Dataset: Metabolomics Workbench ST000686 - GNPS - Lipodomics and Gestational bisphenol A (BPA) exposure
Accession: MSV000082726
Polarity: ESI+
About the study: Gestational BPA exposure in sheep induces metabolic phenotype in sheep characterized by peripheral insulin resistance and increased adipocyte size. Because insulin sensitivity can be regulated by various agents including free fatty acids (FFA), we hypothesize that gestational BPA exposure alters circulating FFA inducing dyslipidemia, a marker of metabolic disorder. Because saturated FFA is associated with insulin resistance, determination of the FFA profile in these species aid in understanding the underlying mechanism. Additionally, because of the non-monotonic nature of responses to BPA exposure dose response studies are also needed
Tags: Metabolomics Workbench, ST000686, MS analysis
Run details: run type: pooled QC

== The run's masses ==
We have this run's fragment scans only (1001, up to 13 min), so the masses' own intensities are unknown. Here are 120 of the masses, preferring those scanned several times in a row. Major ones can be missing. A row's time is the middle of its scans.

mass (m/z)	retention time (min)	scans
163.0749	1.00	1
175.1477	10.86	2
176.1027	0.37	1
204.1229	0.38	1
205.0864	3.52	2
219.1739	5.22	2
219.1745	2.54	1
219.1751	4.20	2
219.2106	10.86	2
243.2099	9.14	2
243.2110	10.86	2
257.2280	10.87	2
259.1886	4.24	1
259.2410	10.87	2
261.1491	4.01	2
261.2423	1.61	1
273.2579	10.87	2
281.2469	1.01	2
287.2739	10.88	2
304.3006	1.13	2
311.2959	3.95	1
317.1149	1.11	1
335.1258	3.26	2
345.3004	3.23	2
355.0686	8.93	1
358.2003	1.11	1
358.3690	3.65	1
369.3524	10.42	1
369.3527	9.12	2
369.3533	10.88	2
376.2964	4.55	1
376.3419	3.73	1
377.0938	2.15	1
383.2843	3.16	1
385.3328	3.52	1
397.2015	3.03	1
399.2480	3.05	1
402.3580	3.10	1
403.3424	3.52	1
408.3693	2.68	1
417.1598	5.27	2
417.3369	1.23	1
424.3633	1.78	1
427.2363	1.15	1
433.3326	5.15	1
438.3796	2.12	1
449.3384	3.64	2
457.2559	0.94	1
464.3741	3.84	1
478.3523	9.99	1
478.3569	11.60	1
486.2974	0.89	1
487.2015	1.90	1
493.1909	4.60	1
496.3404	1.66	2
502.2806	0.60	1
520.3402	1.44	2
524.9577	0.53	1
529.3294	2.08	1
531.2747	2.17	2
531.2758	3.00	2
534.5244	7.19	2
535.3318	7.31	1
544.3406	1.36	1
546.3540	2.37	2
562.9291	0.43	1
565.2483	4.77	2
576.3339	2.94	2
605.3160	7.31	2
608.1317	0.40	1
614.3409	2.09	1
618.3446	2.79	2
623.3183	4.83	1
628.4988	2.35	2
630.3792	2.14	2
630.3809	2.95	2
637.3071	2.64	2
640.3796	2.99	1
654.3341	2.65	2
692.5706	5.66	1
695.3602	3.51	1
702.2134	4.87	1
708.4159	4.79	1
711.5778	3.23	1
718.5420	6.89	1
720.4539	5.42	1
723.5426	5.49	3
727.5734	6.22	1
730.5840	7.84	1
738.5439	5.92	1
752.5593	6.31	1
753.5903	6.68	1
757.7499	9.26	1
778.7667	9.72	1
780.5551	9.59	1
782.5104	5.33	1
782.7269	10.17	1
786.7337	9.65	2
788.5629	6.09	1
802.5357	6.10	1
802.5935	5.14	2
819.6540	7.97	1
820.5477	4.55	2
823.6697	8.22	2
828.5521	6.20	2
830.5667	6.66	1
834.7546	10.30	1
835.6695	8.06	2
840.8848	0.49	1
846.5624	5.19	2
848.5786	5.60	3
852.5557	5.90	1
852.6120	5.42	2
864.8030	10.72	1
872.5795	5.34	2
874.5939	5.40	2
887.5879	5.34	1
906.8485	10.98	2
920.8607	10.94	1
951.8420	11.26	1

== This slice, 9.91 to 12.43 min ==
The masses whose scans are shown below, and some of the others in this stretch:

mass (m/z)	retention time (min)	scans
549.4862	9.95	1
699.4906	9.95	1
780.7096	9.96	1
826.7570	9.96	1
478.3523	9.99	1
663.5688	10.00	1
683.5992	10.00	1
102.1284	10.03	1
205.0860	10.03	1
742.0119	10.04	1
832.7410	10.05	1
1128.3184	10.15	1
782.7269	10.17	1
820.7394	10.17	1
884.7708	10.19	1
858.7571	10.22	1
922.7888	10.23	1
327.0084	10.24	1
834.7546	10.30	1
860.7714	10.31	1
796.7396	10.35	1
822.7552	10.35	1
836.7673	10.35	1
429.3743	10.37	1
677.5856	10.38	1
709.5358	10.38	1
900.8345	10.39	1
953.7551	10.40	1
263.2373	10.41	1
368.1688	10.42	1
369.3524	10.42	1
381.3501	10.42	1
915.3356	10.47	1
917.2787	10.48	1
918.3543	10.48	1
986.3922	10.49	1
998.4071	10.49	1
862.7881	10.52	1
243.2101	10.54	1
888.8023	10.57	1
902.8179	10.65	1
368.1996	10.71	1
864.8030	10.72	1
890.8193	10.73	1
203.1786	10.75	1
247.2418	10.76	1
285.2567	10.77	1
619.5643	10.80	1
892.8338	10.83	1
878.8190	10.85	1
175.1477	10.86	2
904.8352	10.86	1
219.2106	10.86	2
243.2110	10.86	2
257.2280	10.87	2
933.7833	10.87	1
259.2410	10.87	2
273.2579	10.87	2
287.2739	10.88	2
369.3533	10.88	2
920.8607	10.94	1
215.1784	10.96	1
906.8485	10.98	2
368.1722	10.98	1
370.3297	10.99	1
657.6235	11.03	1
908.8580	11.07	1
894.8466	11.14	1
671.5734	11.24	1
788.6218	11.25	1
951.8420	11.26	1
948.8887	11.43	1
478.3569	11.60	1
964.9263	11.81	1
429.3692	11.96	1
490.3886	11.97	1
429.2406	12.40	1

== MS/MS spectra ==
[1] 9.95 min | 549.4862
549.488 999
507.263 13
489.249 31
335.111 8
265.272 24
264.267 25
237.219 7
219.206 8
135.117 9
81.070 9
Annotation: By mass alone: 135.117 C10H15+, 81.070 C6H9+.

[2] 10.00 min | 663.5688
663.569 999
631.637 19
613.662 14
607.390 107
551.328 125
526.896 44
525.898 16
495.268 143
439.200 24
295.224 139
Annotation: Tentative composition C45H75O3+. This ion alone may not settle the call.

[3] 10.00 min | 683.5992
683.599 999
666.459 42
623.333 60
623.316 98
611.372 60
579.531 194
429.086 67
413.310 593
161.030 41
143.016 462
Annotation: [M+H]+ of C42H82O4S; a weak lead is octadecyl 3-(3-octadecoxy-3-oxopropyl)sulfanylpropanoate, CCCCCCCCCCCCCCCCCCOC(=O)CCSCCC(=O)OCCCCCCCCCCCCCCCCCC or something close to it.
Annotated peaks:
m/z 683.599 precursor
m/z 579.531 C37H71O4+
m/z 413.310 C24H45O3S+
m/z 143.016 C6H7O2S+

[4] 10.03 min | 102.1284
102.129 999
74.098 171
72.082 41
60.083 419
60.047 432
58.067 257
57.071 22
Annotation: Tentative composition C6H16N+.

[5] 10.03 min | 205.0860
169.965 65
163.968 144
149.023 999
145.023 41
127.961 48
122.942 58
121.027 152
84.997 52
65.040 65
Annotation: [M+H-H2O]+ of C12H14O4; probably Monobutyl phthalate, CCCCOC(=O)c1ccccc1C(=O)O or a near isomer.
Possible structures for C12H14O4 [M+H-H2O]+ (probability):
Monobutyl phthalate, CCCCOC(=O)c1ccccc1C(=O)O (0.39)
none of these (0.61)
Annotated peaks:
m/z 149.023 C8H5O3+ (loss of C4H8)
m/z 121.027 C7H5O2+ (loss of C5H8O)

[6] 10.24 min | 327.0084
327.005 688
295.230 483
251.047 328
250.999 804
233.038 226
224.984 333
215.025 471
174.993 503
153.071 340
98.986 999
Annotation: Likely formula C9H18Cl3O4P ([M+H]+, ion C9H19Cl3O4P+).

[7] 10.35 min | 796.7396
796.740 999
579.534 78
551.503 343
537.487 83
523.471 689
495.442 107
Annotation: Lipid: TG 46:0 (C49H94O6, [M+NH4]+).
Annotated peaks:
m/z 796.740 precursor
m/z 579.534 C37H71O4+
m/z 551.503 C35H67O4+
m/z 537.487 C34H65O4+
m/z 523.471 C33H63O4+
m/z 495.442 C31H59O4+

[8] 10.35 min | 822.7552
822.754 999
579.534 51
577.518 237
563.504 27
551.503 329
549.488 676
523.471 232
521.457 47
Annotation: [M+NH4]+ of TG 48:1, C51H96O6 (rule-based lipid annotation). Sum composition; the individual chains are not resolved.
Annotated peaks:
m/z 822.754 precursor
m/z 579.534 C37H71O4+
m/z 577.518 C37H69O4+
m/z 563.504 C36H67O4+
m/z 551.503 C35H67O4+
m/z 549.488 C35H65O4+
m/z 523.471 C33H63O4+
m/z 521.457 C33H61O4+

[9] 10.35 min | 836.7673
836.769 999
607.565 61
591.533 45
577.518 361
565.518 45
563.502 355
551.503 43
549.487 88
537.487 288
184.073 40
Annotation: Level 3: TG 49:1 | C52H98O6 | [M+NH4]+.
Annotated peaks:
m/z 836.769 precursor
m/z 607.565 C39H75O4+
m/z 591.533 C38H71O4+
m/z 577.518 C37H69O4+
m/z 565.518 C36H69O4+
m/z 563.502 C36H67O4+
m/z 551.503 C35H67O4+
m/z 549.487 C35H65O4+
m/z 537.487 C34H65O4+

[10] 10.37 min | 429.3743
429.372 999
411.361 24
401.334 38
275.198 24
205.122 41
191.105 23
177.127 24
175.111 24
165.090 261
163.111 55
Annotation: Ion formula C29H49O2+; adduct and structure open.
Possible structures for C29H48O2 [M+H]+ (probability):
Cc1c(C)c2c(c(C)c1O)CCC(C)(C=CCC(C)CCCC(C)CCCC(C)C)O2 (0.26)
none of these (0.74)
Annotated peaks:
m/z 429.372 precursor
m/z 411.361 C29H47O+ (loss of H2O)
m/z 275.198 C18H27O2+
m/z 205.122 C13H17O2+
m/z 177.127 C12H17O+
m/z 175.111 C12H15O+
m/z 165.090 C10H13O2+
m/z 163.111 C11H15O+

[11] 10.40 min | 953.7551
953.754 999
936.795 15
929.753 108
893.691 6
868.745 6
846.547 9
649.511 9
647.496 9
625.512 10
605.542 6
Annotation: Ion formula C61H102NaO6+; adduct and structure open. This ion alone may not settle the call.

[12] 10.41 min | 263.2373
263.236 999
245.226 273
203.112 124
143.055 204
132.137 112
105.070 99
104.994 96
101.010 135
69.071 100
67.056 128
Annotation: Ion formula C18H31O+; adduct and structure open. A better scan would help confirm this.

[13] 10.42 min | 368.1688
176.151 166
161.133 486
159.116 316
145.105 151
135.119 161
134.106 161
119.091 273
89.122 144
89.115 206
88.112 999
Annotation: By mass alone: 161.133 C12H17+, 159.116 C12H15+, 88.112 C5H14N+.

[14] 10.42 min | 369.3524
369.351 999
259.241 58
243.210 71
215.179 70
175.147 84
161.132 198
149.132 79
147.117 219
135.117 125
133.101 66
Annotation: Ion formula C27H45+; adduct and structure open.
Annotated peaks:
m/z 369.351 precursor
m/z 259.241 C19H31+
m/z 243.210 C18H27+
m/z 215.179 C16H23+
m/z 175.147 C13H19+
m/z 161.132 C12H17+
m/z 149.132 C11H17+
m/z 147.117 C11H15+
m/z 135.117 C10H15+
m/z 133.101 C10H13+

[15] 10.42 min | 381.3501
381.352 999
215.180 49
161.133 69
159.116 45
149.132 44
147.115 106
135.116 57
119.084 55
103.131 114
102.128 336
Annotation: By mass alone: 161.133 C12H17+, 159.116 C12H15+, 149.132 C11H17+, 102.128 C6H16N+.

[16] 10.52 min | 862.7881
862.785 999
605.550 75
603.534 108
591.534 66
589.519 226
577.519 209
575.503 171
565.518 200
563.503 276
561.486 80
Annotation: triacylglycerol; TG 51:2; C54H100O6; [M+NH4]+.
Annotated peaks:
m/z 862.785 precursor
m/z 605.550 C39H73O4+
m/z 603.534 C39H71O4+
m/z 591.534 C38H71O4+
m/z 589.519 C38H69O4+
m/z 577.519 C37H69O4+
m/z 575.503 C37H67O4+
m/z 565.518 C36H69O4+
m/z 563.503 C36H67O4+
m/z 561.486 C36H65O4+

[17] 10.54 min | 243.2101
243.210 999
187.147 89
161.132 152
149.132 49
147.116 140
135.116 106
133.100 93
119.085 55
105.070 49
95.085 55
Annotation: Ion formula C18H27+; adduct and structure open.
Annotated peaks:
m/z 243.210 precursor
m/z 187.147 C14H19+ (loss of C4H8)
m/z 161.132 C12H17+ (loss of C6H10)
m/z 149.132 C11H17+ (loss of C7H10)
m/z 147.116 C11H15+ (loss of C7H12)
m/z 135.116 C10H15+
m/z 133.100 C10H13+
m/z 119.085 C9H11+
m/z 105.070 C8H9+
m/z 95.085 C7H11+

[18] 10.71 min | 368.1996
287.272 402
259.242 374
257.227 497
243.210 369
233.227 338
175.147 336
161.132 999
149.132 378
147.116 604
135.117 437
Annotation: By mass alone: 161.132 C12H17+, 149.132 C11H17+, 147.116 C11H15+, 135.117 C10H15+.

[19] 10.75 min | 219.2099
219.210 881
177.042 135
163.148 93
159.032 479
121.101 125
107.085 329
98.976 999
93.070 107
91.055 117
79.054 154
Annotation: Tentative composition C16H27+.

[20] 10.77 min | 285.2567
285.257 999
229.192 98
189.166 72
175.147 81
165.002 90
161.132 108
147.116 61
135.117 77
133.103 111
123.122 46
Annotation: Tentative composition C21H33+. A better scan would help confirm this.

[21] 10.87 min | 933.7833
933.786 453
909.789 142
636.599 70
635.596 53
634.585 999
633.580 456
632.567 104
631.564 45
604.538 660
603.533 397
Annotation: Tentative composition C61H105O6+.
Annotated peaks:
m/z 933.786 precursor
m/z 635.596 C41H79O4+
m/z 633.580 C41H77O4+
m/z 631.564 C41H75O4+
m/z 604.538 C39H72O4+•
m/z 603.533 C39H71O4+

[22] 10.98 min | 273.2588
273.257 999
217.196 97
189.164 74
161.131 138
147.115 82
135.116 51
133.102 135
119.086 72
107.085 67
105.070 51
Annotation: Ion formula C20H33+; adduct and structure open.
Annotated peaks:
m/z 273.257 precursor
m/z 217.196 C16H25+ (loss of C4H8)
m/z 189.164 C14H21+ (loss of C6H12)
m/z 135.116 C10H15+
m/z 133.102 C10H13+
m/z 119.086 C9H11+
m/z 107.085 C8H11+
m/z 105.070 C8H9+

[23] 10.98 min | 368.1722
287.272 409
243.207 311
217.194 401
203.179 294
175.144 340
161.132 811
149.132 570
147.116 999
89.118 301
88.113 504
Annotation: By mass alone: 161.132 C12H17+, 88.113 C5H14N+. Tentative formulas, best first: C18H26NO7+, score 0.17.

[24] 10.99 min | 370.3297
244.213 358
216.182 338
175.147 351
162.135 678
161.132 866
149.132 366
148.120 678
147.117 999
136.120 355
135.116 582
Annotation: By mass alone: 161.132 C12H17+, 149.132 C11H17+, 147.117 C11H15+, 135.116 C10H15+.

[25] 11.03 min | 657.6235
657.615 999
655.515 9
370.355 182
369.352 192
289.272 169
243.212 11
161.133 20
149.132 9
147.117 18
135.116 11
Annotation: By mass alone: 161.133 C12H17+, 147.117 C11H15+.

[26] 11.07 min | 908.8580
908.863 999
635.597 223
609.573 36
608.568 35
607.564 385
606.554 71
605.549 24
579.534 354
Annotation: Tentative composition C57H114NO6+. A better scan would help confirm this.
Annotated peaks:
m/z 908.863 precursor
m/z 635.597 C41H79O4+
m/z 607.564 C39H75O4+
m/z 579.534 C37H71O4+

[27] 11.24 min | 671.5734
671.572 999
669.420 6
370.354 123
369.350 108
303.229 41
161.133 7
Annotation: A weak lead: CE 18:2, C45H76O2, [M+Na]+.
Annotated peaks:
m/z 671.572 precursor
m/z 303.229 C18H32NaO2+
m/z 161.133 C12H17+

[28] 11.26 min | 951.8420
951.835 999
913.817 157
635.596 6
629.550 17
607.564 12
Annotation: Tentative composition C62H111O6+.
Annotated peaks:
m/z 951.835 precursor
m/z 913.817 C59H109O6+ (loss of C3H2)
m/z 635.596 C41H79O4+
m/z 629.550 C41H73O4+
m/z 607.564 C39H75O4+

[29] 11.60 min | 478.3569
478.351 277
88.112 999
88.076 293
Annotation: By mass alone: 88.112 C5H14N+, 88.076 C4H10NO+. Tentative formulas, best first: C25H52NO5S+, score 0.42; C28H48NO5+, score 0.23.

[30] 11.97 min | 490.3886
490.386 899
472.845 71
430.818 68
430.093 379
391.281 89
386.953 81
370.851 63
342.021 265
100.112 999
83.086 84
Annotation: Tentative composition C30H52NO4+. A better scan would help confirm this.
Annotated peaks:
m/z 490.386 precursor
m/z 391.281 C24H39O4+ (loss of C6H13N)
m/z 100.112 C6H14N+
m/z 83.086 C6H11+

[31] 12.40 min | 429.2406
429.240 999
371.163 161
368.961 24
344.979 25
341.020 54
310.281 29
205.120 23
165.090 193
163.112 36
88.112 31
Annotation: By mass alone: 88.112 C5H14N+.

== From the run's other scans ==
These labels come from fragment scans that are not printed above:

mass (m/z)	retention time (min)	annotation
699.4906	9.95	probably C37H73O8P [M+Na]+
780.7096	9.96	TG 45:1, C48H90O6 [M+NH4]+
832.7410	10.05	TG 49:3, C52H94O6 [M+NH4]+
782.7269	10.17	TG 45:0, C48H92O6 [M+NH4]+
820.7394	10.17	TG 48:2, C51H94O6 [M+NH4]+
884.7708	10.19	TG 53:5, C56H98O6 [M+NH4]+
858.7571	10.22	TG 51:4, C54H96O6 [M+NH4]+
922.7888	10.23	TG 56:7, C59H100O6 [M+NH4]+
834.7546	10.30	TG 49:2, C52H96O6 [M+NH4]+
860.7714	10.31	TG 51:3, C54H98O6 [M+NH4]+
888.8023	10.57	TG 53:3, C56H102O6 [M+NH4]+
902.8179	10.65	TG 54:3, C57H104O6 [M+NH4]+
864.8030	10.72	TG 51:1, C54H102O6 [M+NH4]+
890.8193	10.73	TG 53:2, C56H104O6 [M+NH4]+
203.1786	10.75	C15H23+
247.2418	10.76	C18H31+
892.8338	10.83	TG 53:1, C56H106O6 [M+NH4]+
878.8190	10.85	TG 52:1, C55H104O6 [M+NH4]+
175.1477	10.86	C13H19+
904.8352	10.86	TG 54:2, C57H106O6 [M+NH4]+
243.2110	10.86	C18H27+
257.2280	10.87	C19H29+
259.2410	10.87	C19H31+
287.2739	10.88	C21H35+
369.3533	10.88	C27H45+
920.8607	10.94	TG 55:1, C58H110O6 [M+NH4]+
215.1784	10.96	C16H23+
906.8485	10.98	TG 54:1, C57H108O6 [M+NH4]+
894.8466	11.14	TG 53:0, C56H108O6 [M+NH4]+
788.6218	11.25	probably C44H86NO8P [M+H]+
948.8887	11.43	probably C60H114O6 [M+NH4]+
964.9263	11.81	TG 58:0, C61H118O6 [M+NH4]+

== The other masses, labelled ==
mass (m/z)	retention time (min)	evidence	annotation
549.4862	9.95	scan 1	not assigned
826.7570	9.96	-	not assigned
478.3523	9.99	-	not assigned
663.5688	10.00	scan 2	tentatively C45H75O3+
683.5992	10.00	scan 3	tentatively octadecyl 3-(3-octadecoxy-3-oxopropyl)sulfanylpropanoate or an isomer, C42H82O4S [M+H]+, usually a lab contaminant
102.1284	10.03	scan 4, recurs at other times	tentatively C6H16N+ (perhaps background, or a peak's tail)
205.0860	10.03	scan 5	likely Monobutyl phthalate or an isomer, C12H14O4 [M+H-H2O]+, usually a lab contaminant
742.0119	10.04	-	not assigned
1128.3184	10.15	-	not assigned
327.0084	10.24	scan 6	probably C9H18Cl3O4P [M+H]+
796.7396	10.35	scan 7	TG 46:0, C49H94O6 [M+NH4]+
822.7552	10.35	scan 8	TG 48:1, C51H96O6 [M+NH4]+
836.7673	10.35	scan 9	TG 49:1, C52H98O6 [M+NH4]+
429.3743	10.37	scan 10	C29H49O2+
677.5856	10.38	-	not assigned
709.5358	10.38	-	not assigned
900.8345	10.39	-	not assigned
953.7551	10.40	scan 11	probably C61H102NaO6+
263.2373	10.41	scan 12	probably C18H31O+
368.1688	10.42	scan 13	not assigned
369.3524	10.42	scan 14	C27H45+
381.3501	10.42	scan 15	not assigned
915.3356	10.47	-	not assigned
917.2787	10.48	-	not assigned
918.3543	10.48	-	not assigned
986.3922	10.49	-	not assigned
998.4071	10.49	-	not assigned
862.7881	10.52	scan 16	TG 51:2, C54H100O6 [M+NH4]+
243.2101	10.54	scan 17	C18H27+
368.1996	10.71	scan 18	not assigned
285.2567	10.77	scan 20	tentatively C21H33+
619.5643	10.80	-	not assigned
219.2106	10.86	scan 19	tentatively C16H27+
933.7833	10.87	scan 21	tentatively C61H105O6+
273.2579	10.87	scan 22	C20H33+
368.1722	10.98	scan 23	not assigned
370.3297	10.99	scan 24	not assigned
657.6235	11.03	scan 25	not assigned
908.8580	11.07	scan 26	tentatively C57H114NO6+
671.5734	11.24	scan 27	tentatively CE 18:2, C45H76O2 [M+Na]+
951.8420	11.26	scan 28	tentatively C62H111O6+
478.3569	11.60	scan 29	not assigned
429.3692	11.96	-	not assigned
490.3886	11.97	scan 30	tentatively C30H52NO4+
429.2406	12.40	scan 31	not assigned